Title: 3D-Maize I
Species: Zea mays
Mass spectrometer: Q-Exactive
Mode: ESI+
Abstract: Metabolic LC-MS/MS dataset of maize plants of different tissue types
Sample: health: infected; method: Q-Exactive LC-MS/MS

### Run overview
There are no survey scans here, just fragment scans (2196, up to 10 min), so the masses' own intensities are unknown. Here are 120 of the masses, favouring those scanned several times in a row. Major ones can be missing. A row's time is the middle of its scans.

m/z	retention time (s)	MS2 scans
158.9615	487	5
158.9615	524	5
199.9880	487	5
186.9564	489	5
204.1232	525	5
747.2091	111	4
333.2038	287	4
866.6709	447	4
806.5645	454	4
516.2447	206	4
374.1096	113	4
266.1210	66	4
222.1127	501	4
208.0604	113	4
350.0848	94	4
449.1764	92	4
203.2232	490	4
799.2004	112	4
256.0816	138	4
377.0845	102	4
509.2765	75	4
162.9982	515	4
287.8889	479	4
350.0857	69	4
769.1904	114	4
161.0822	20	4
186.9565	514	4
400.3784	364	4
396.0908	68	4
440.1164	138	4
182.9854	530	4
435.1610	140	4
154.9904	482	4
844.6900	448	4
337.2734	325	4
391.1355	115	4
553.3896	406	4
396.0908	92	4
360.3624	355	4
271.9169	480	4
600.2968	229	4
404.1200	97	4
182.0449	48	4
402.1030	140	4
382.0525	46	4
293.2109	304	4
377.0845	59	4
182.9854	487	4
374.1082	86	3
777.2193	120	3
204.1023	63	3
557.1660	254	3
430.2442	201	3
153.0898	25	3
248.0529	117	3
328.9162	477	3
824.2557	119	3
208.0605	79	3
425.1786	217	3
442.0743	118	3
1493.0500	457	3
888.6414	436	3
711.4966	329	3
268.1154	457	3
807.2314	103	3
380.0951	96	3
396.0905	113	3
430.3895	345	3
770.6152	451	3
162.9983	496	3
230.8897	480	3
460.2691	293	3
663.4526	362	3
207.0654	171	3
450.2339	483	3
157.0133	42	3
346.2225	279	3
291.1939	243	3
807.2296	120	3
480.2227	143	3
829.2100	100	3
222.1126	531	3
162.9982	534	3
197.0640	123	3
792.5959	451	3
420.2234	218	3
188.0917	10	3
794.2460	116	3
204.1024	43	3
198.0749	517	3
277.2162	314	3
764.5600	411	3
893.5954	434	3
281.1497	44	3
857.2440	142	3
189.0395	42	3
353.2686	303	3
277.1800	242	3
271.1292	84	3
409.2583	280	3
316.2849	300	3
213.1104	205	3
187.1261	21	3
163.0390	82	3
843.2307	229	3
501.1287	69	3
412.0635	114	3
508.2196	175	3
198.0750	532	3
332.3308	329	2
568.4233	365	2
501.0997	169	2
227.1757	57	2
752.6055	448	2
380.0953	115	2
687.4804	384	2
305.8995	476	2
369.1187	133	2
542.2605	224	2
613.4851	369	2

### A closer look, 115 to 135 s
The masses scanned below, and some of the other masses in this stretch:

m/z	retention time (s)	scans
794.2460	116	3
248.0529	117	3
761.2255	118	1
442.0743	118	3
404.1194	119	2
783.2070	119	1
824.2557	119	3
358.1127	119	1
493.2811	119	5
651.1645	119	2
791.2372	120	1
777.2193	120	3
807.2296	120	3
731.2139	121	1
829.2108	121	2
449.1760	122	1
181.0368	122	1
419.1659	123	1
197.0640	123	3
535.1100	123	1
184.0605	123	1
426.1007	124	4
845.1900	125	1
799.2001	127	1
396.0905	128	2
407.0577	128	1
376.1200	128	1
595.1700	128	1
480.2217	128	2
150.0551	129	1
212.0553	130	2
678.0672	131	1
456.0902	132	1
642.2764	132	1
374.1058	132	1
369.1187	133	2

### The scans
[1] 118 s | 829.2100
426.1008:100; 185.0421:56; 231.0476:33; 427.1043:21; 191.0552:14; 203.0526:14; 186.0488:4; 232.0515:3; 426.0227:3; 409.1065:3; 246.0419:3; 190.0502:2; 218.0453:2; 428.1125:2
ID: Best ion formula, uncertain: C32H42N2NaO22+. Estimated probability 0.54. Class: Organooxygen compounds.
Fragment ions:
426.1008: C16H21NNaO11+
231.0476: C7H12NaO7+
203.0526: C6H12NaO6+
191.0552: C7H11O6+
185.0421: C6H10NaO5+

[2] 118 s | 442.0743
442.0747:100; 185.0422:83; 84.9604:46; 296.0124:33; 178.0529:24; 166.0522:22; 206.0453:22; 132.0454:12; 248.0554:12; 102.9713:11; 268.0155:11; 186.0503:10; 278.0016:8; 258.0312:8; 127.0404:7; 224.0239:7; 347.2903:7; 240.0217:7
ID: Best ion formula, uncertain: C16H21KNO11+. This ion alone may not settle the call.

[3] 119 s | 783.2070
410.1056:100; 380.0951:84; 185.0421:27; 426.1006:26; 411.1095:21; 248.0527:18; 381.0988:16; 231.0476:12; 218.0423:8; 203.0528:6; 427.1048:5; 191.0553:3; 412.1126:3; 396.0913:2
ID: Best ion formula, uncertain: C31H40N2NaO20+. This ion alone may not settle the call. Estimated probability 0.72.
Fragment ions:
426.1006: C16H21NNaO11+
410.1056: C16H21NNaO10+
380.0951: C15H19NNaO9+
248.0527: C10H11NNaO5+
231.0476: C7H12NaO7+
218.0423: C9H9NNaO4+
203.0528: C6H12NaO6+
185.0421: C6H10NaO5+

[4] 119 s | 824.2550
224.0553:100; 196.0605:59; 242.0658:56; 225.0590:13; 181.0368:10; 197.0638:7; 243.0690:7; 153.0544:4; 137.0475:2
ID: Likely formula C16H21NO11 ([2M+NH4]+, ion C32H46N3O22+). This ion alone may not settle the call. Estimated probability 0.79.
Fragment ions:
242.0658: C10H12NO6+
224.0553: C10H10NO5+
196.0605: C9H10NO4+
153.0544: C8H9O3+

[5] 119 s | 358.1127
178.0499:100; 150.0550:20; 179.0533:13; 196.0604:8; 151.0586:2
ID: Likely HMBOA + O-Hex, COc1ccc2c(c1)OC(OC1OC(CO)C(O)C(O)C1O)C(=O)N2 or a close isomer (C15H19NO9, [M+H]+). Estimated probability 0.75.
Fragment ions:
196.0604: C9H10NO4+
178.0499: C9H8NO3+
150.0550: C8H8NO2+

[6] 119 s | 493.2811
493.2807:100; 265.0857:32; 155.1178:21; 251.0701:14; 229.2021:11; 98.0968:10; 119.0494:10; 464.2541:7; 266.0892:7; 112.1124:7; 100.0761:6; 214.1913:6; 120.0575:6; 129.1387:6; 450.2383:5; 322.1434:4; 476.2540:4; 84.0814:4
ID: Tentatively O=C1C2c3cc(ccc3OC2c2ccc(O)cc2)C2CC(O)=NCCCN1CCCCNCCCN2 or a related isomer (C28H36N4O4, [M+H]+). Estimated probability 0.51. Class: 2-arylbenzofuran flavonoids.
Chance of each structure for C28H36N4O4 [M+H]+:
0.35 O=C1C2c3cc(ccc3OC2c2ccc(O)cc2)C2CC(O)=NCCCN1CCCCNCCCN2
0.12 O=C1CC2NCCCNCCCCN(CCCN1)C(=O)C=Cc1ccc(O)c(c1)Oc1ccc2cc1
0.11 O=C1CC2NCCCNCCCCN(CCCN1)C(=O)C1c3c(cccc32)OC1c1ccc(O)cc1
0.06 O=C1CC2NCCCCNCCCN(CCCN1)C(=O)C1c3cc2ccc3OC1c1ccc(O)cc1
0.36 other
Fragment ions:
493.2807: precursor
476.2540: C28H34N3O4+ loss of NH3
464.2541: C27H34N3O4+ loss of CH3N
450.2383: C26H32N3O4+ loss of C2H5N
265.0857: C17H13O3+
251.0701: C16H11O3+
229.2021: C11H25N4O+
214.1913: C11H24N3O+
155.1178: C8H15N2O+
129.1387: C7H17N2+
120.0575: C8H8O+•
119.0494: C8H7O+
112.1124: C7H14N+
100.0761: C5H10NO+
98.0968: C6H12N+
84.0814: C5H10N+

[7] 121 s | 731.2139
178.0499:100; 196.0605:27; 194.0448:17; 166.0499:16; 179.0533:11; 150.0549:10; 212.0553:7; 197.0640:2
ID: No annotation.

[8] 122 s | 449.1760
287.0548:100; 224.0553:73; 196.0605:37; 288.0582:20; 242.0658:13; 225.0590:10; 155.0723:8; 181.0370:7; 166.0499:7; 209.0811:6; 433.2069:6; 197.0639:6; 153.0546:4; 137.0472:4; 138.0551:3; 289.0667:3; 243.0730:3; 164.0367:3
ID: Best ion formula, uncertain: C18H29N2O11+. Estimated probability 0.68.
Fragment ions:
287.0548: C15H11O6+
242.0658: C10H12NO6+
224.0553: C10H10NO5+
209.0811: C11H13O4+
196.0605: C9H10NO4+
166.0499: C8H8NO3+
153.0546: C8H9O3+

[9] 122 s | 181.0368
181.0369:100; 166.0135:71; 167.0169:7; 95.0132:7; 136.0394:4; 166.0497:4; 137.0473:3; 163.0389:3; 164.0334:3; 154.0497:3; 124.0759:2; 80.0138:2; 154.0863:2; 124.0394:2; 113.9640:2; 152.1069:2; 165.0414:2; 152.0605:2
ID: Likely calcium adduct ion: CaC2H11N3O4+. Estimated probability 0.57.

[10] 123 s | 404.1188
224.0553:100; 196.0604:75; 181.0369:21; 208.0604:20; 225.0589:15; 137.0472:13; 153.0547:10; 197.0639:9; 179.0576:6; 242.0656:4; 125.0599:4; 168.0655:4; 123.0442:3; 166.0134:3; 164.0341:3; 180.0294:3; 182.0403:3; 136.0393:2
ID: Tentatively COc1ccc2c(c1OC)OC(OC1OC(CO)C(O)C(O)C1O)C(=O)N2O or a related isomer (C16H21NO11, [M+H]+). Estimated probability 0.58. Class: Organooxygen compounds.
Fragment ions:
242.0656: C10H12NO6+
224.0553: C10H10NO5+
208.0604: C10H10NO4+
196.0604: C9H10NO4+
181.0369: C8H7NO4+•
153.0547: C8H9O3+
137.0472: C7H7NO2+•

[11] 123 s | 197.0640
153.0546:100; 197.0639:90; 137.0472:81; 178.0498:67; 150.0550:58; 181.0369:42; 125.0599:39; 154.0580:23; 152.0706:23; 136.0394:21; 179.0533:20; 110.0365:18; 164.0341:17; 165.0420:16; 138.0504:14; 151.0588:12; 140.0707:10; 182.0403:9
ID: Likely formula C9H9NO4 ([M+H]+, ion C9H10NO4+). The selected precursor is its M+1 isotope peak. Estimated probability 0.92.

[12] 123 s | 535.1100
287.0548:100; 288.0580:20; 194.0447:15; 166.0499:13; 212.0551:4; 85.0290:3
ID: Level 2: Luteolin 7-O-(6''-malonylglucoside) | C24H22O14 | [M+H]+ | C1(Oc2cc(O)c3c(=O)cc(-c4ccc(O)c(O)c4)oc3c2)OC(COC(=O)CC(=O)O)C(O)C(O)C1O Regioisomers cannot be ruled out by MS2. Class: Phenylpropanoids and polyketides / Flavonoids.
Fragment ions:
287.0548: C15H11O6+
85.0290: C4H5O2+

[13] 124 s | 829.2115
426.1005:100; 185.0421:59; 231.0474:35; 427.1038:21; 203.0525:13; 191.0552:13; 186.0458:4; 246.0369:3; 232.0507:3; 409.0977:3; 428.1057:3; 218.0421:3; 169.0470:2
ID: Comes out with scan 10, and together they fit one molecule, C16H21NO11, as [M+H]+ there and [2M+Na]+ here. So this ion is probably C32H42N2NaO22+.
Fragment ions:
426.1005: C16H21NNaO11+
203.0525: C6H12NaO6+
191.0552: C7H11O6+
185.0421: C6H10NaO5+

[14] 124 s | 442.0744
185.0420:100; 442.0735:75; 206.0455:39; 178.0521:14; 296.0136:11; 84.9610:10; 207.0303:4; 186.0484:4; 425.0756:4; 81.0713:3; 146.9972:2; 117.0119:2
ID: Comes out with scan 10, and together they fit one molecule, C16H21NO11, as [M+H]+ there and [M+K]+ here. So this ion is probably C16H21KNO11+.

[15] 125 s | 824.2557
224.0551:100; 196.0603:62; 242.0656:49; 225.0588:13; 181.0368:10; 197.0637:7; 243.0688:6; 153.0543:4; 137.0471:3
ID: Likely formula C16H21NO11 ([2M+NH4]+, ion C32H46N3O22+). This ion alone may not settle the call. Estimated probability 0.71.
Fragment ions:
242.0656: C10H12NO6+
224.0551: C10H10NO5+
196.0603: C9H10NO4+
181.0368: C8H7NO4+•
153.0543: C8H9O3+

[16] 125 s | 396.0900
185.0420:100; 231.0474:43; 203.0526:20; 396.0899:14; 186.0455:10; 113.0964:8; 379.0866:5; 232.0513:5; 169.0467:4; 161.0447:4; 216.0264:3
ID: Likely DIMBOA + O-Hex, COc1ccc2c(c1)OC(OC1OC(CO)C(O)C(O)C1O)C(=O)N2O or a close isomer (C15H19NO10, [M+Na]+). Estimated probability 0.85.
Fragment ions:
396.0899: precursor
231.0474: C7H12NaO7+
203.0526: C6H12NaO6+
185.0420: C6H10NaO5+
169.0467: C6H10NaO4+
113.0964: C7H13O+

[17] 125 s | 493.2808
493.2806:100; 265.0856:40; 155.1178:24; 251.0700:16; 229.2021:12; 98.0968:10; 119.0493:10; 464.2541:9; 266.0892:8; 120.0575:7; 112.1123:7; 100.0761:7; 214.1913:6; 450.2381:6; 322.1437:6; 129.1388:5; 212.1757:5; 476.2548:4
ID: Tentatively O=C1C2c3cc(ccc3OC2c2ccc(O)cc2)C2CC(O)=NCCCN1CCCCNCCCN2 or a related isomer (C28H36N4O4, [M+H]+). Estimated probability 0.52. Class: 2-arylbenzofuran flavonoids.
Chance of each structure for C28H36N4O4 [M+H]+:
0.35 O=C1C2c3cc(ccc3OC2c2ccc(O)cc2)C2CC(O)=NCCCN1CCCCNCCCN2
0.12 O=C1CC2NCCCNCCCCN(CCCN1)C(=O)C=Cc1ccc(O)c(c1)Oc1ccc2cc1
0.11 O=C1CC2NCCCNCCCCN(CCCN1)C(=O)C1c3c(cccc32)OC1c1ccc(O)cc1
0.06 O=C1CC2NCCCCNCCCN(CCCN1)C(=O)C1c3cc2ccc3OC1c1ccc(O)cc1
0.36 other
Fragment ions:
493.2806: precursor
476.2548: C28H34N3O4+ loss of NH3
464.2541: C27H34N3O4+ loss of CH3N
450.2381: C26H32N3O4+ loss of C2H5N
322.1437: C20H20NO3+
265.0856: C17H13O3+
251.0700: C16H11O3+
229.2021: C11H25N4O+
214.1913: C11H24N3O+
212.1757: C11H22N3O+
155.1178: C8H15N2O+
129.1388: C7H17N2+
120.0575: C8H8O+•
119.0493: C8H7O+
112.1123: C7H14N+
100.0761: C5H10NO+
98.0968: C6H12N+

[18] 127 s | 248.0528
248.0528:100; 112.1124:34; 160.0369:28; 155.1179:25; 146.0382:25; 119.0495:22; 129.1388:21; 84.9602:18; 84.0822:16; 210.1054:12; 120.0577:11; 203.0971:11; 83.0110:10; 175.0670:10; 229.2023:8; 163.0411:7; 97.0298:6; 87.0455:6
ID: Composition C10H11NNaO5+; not identified further. This ion alone may not settle the call.

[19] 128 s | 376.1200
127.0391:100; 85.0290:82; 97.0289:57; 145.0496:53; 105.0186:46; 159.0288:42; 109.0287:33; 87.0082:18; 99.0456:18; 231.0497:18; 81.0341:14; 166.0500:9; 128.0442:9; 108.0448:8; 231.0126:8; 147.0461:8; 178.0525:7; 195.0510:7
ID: Low-mass fragments fit 127.0391 C6H7O3+, 109.0287 C6H5O2+, 108.0448 C6H6NO+, 105.0186 C3H5O4+, 97.0289 C5H5O2+, 87.0082 C3H3O3+, 85.0290 C4H5O2+, 81.0341 C5H5O+.

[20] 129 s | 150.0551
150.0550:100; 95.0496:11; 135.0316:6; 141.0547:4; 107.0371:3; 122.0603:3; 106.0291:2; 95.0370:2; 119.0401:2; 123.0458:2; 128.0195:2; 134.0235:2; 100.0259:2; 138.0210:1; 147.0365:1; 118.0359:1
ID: Likely formula C8H7NO2 ([M+H]+, ion C8H8NO2+). Estimated probability 0.85.
Fragment ions:
150.0550: precursor
135.0316: C7H5NO2+•
134.0235: C7H4NO2+ loss of CH4
122.0603: C7H8NO+ loss of CO
107.0371: C6H5NO+•
106.0291: C6H4NO+ loss of C2H4O
95.0496: C6H7O+ loss of C2HNO
95.0370: C5H5NO+•

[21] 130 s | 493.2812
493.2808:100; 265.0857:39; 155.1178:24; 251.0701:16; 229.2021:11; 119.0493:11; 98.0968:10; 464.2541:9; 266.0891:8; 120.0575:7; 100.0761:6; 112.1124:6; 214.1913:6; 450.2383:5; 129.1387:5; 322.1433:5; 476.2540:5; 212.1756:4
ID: Tentatively O=C1C2c3cc(ccc3OC2c2ccc(O)cc2)C2CC(O)=NCCCN1CCCCNCCCN2 or a related isomer (C28H36N4O4, [M+H]+). Estimated probability 0.52. Class: 2-arylbenzofuran flavonoids.
Chance of each structure for C28H36N4O4 [M+H]+:
0.35 O=C1C2c3cc(ccc3OC2c2ccc(O)cc2)C2CC(O)=NCCCN1CCCCNCCCN2
0.12 O=C1CC2NCCCNCCCCN(CCCN1)C(=O)C=Cc1ccc(O)c(c1)Oc1ccc2cc1
0.11 O=C1CC2NCCCNCCCCN(CCCN1)C(=O)C1c3c(cccc32)OC1c1ccc(O)cc1
0.06 O=C1CC2NCCCCNCCCN(CCCN1)C(=O)C1c3cc2ccc3OC1c1ccc(O)cc1
0.36 other
Fragment ions:
493.2808: precursor
476.2540: C28H34N3O4+ loss of NH3
464.2541: C27H34N3O4+ loss of CH3N
450.2383: C26H32N3O4+ loss of C2H5N
265.0857: C17H13O3+
251.0701: C16H11O3+
229.2021: C11H25N4O+
214.1913: C11H24N3O+
212.1756: C11H22N3O+
155.1178: C8H15N2O+
129.1387: C7H17N2+
120.0575: C8H8O+•
119.0493: C8H7O+
112.1124: C7H14N+
100.0761: C5H10NO+
98.0968: C6H12N+

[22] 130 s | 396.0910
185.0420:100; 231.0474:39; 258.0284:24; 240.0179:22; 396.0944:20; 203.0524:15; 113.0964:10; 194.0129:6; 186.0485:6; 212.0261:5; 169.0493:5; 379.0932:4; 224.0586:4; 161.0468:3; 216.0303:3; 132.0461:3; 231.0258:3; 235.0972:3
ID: Likely DIMBOA + O-Hex, COc1ccc2c(c1)OC(OC1OC(CO)C(O)C(O)C1O)C(=O)N2O or a close isomer (C15H19NO10, [M+Na]+). Estimated probability 0.71. Class: Organooxygen compounds.
Fragment ions:
396.0944: precursor
231.0474: C7H12NaO7+
203.0524: C6H12NaO6+
185.0420: C6H10NaO5+
169.0493: C8H9O4+
113.0964: C7H13O+

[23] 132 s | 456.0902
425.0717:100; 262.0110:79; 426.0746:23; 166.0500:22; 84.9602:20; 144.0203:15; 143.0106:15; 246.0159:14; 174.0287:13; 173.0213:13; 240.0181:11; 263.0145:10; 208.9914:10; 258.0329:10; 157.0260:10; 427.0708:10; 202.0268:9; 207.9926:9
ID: Likely formula C17H23NO11 ([M+K]+, ion C17H23KNO11+). This ion alone may not settle the call. Estimated probability 0.80.
Fragment ions:
425.0717: C16H20KNO10+•
262.0110: C10H9KNO5+
258.0329: C15H9KNO+
246.0159: C10H9KNO4+
240.0181: C12H9KO3+•
202.0268: C9H9KNO2+
173.0213: C5H10KO4+
166.0500: C8H8NO3+
157.0260: C5H10KO3+
143.0106: C4H8KO3+

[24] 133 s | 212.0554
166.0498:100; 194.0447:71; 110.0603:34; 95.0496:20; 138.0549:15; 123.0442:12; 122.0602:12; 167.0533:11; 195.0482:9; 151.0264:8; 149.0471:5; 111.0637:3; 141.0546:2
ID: [M+H]+ of C9H9NO5, probably DIMBOA, COc1ccc2c(c1)OC(O)C(=O)N2O. Estimated probability 0.80. Class: Benzoxazines.
Chance of each structure for C9H9NO5 [M+H]+:
0.80 DIMBOA, COc1ccc2c(c1)OC(O)C(=O)N2O
0.20 other
Fragment ions:
194.0447: C9H8NO4+ loss of H2O
166.0498: C8H8NO3+ loss of CH2O2
138.0549: C7H8NO2+ loss of C2H2O3
123.0442: C7H7O2+ loss of C2H3NO3
122.0602: C7H8NO+ loss of C2H2O4
110.0603: C6H8NO+
95.0496: C6H7O+

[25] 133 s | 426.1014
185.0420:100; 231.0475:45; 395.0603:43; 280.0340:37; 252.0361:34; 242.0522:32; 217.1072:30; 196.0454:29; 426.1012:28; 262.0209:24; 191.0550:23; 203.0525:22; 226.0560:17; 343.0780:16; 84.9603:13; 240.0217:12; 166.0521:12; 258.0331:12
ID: Likely formula C16H21NO11 ([M+Na]+, ion C16H21NNaO11+). This scan alone may not settle the call. Estimated probability 0.81.
Chance of each structure for C16H21NO11 [M+Na]+:
0.38 COc1ccc2c(c1OC)OC(OC1OC(CO)C(O)C(O)C1O)C(=O)N2O
0.04 COc1ccc2c(c1)OC(O)(C1(O)C(O)OC(CO)C(O)C1O)C(=O)N2OC
0.03 COc1cc2c(cc1OC)N(O)C(=O)C(OC1OC(CO)C(O)C(O)C1O)O2 (in silico)
0.03 COc1c(CO)ccc2c1OC(OC1OC(CO)C(O)C(O)C1O)C(=O)N2O
0.52 other
Fragment ions:
426.1012: precursor
395.0603: C15H16NaO11+ loss of CH5N
262.0209: C8H8NO9+
252.0361: C7H10NO9+
242.0522: C6H12NO9+
231.0475: C7H12NaO7+
226.0560: C6H12NO8+
217.1072: C10H17O5+
203.0525: C6H12NaO6+
196.0454: C5H10NO7+
191.0550: C7H11O6+
185.0420: C6H10NaO5+

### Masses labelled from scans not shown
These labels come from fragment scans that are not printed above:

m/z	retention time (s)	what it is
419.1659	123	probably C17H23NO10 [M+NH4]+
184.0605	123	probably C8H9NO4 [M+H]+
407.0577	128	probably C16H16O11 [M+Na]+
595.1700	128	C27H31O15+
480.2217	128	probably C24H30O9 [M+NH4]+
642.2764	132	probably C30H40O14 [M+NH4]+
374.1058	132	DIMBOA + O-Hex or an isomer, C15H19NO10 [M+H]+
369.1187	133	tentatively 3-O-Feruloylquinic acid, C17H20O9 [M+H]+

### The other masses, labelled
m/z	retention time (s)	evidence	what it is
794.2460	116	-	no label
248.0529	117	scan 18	probably C10H11NNaO5+
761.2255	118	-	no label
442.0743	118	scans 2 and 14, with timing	probably [M+K]+ of the molecule that gives 404.1194 (C16H21NO11)
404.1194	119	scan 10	tentatively COc1ccc2c(c1OC)OC(OC1OC(CO)C(O)C(O)C1O)C(=O)N2O or an isomer, C16H21NO11 [M+H]+
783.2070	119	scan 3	tentatively C31H40N2NaO20+
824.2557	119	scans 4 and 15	probably C16H21NO11 [2M+NH4]+
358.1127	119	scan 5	likely HMBOA + O-Hex or an isomer, C15H19NO9 [M+H]+
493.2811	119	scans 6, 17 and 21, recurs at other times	tentatively O=C1C2c3cc(ccc3OC2c2ccc(O)cc2)C2CC(O)=NCCCN1CCCCNCCCN2 or an isomer, C28H36N4O4 [M+H]+ (perhaps background, or a peak's tail)
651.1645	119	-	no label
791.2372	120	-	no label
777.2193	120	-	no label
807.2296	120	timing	probably [2M+H]+ of the molecule that gives 824.2557 (C16H21NO11)
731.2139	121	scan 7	no label
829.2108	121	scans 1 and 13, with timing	probably [2M+Na]+ of the molecule that gives 404.1194 (C16H21NO11)
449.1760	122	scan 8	tentatively C18H29N2O11+
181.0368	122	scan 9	probably a calcium adduct ion
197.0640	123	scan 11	perhaps an isotope peak of C9H10NO4+
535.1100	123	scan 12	putatively Luteolin 7-O-(6''-malonylglucoside) or an isomer, C24H22O14 [M+H]+
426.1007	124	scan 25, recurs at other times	probably C16H21NO11 [M+Na]+ (perhaps background, or a peak's tail)
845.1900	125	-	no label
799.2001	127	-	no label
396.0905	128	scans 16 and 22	likely DIMBOA + O-Hex or an isomer, C15H19NO10 [M+Na]+
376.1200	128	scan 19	no label
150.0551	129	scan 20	probably C8H7NO2 [M+H]+
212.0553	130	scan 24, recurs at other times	likely DIMBOA, C9H9NO5 [M+H]+ (perhaps background, or a peak's tail)
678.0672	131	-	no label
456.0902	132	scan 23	probably C17H23NO11 [M+K]+

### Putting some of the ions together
- At 119 s, 3 masses probably come from one molecule, tentatively COc1ccc2c(c1OC)OC(OC1OC(CO)C(O)C(O)C1O)C(=O)N2O or an isomer (C16H21NO11): 404.1194 [M+H]+, 442.0743 [M+K]+ and 829.2108 [2M+Na]+.
- At 119 s, 2 masses probably come from one molecule, C16H21NO11: 824.2557 [2M+NH4]+ and 807.2296 [2M+H]+.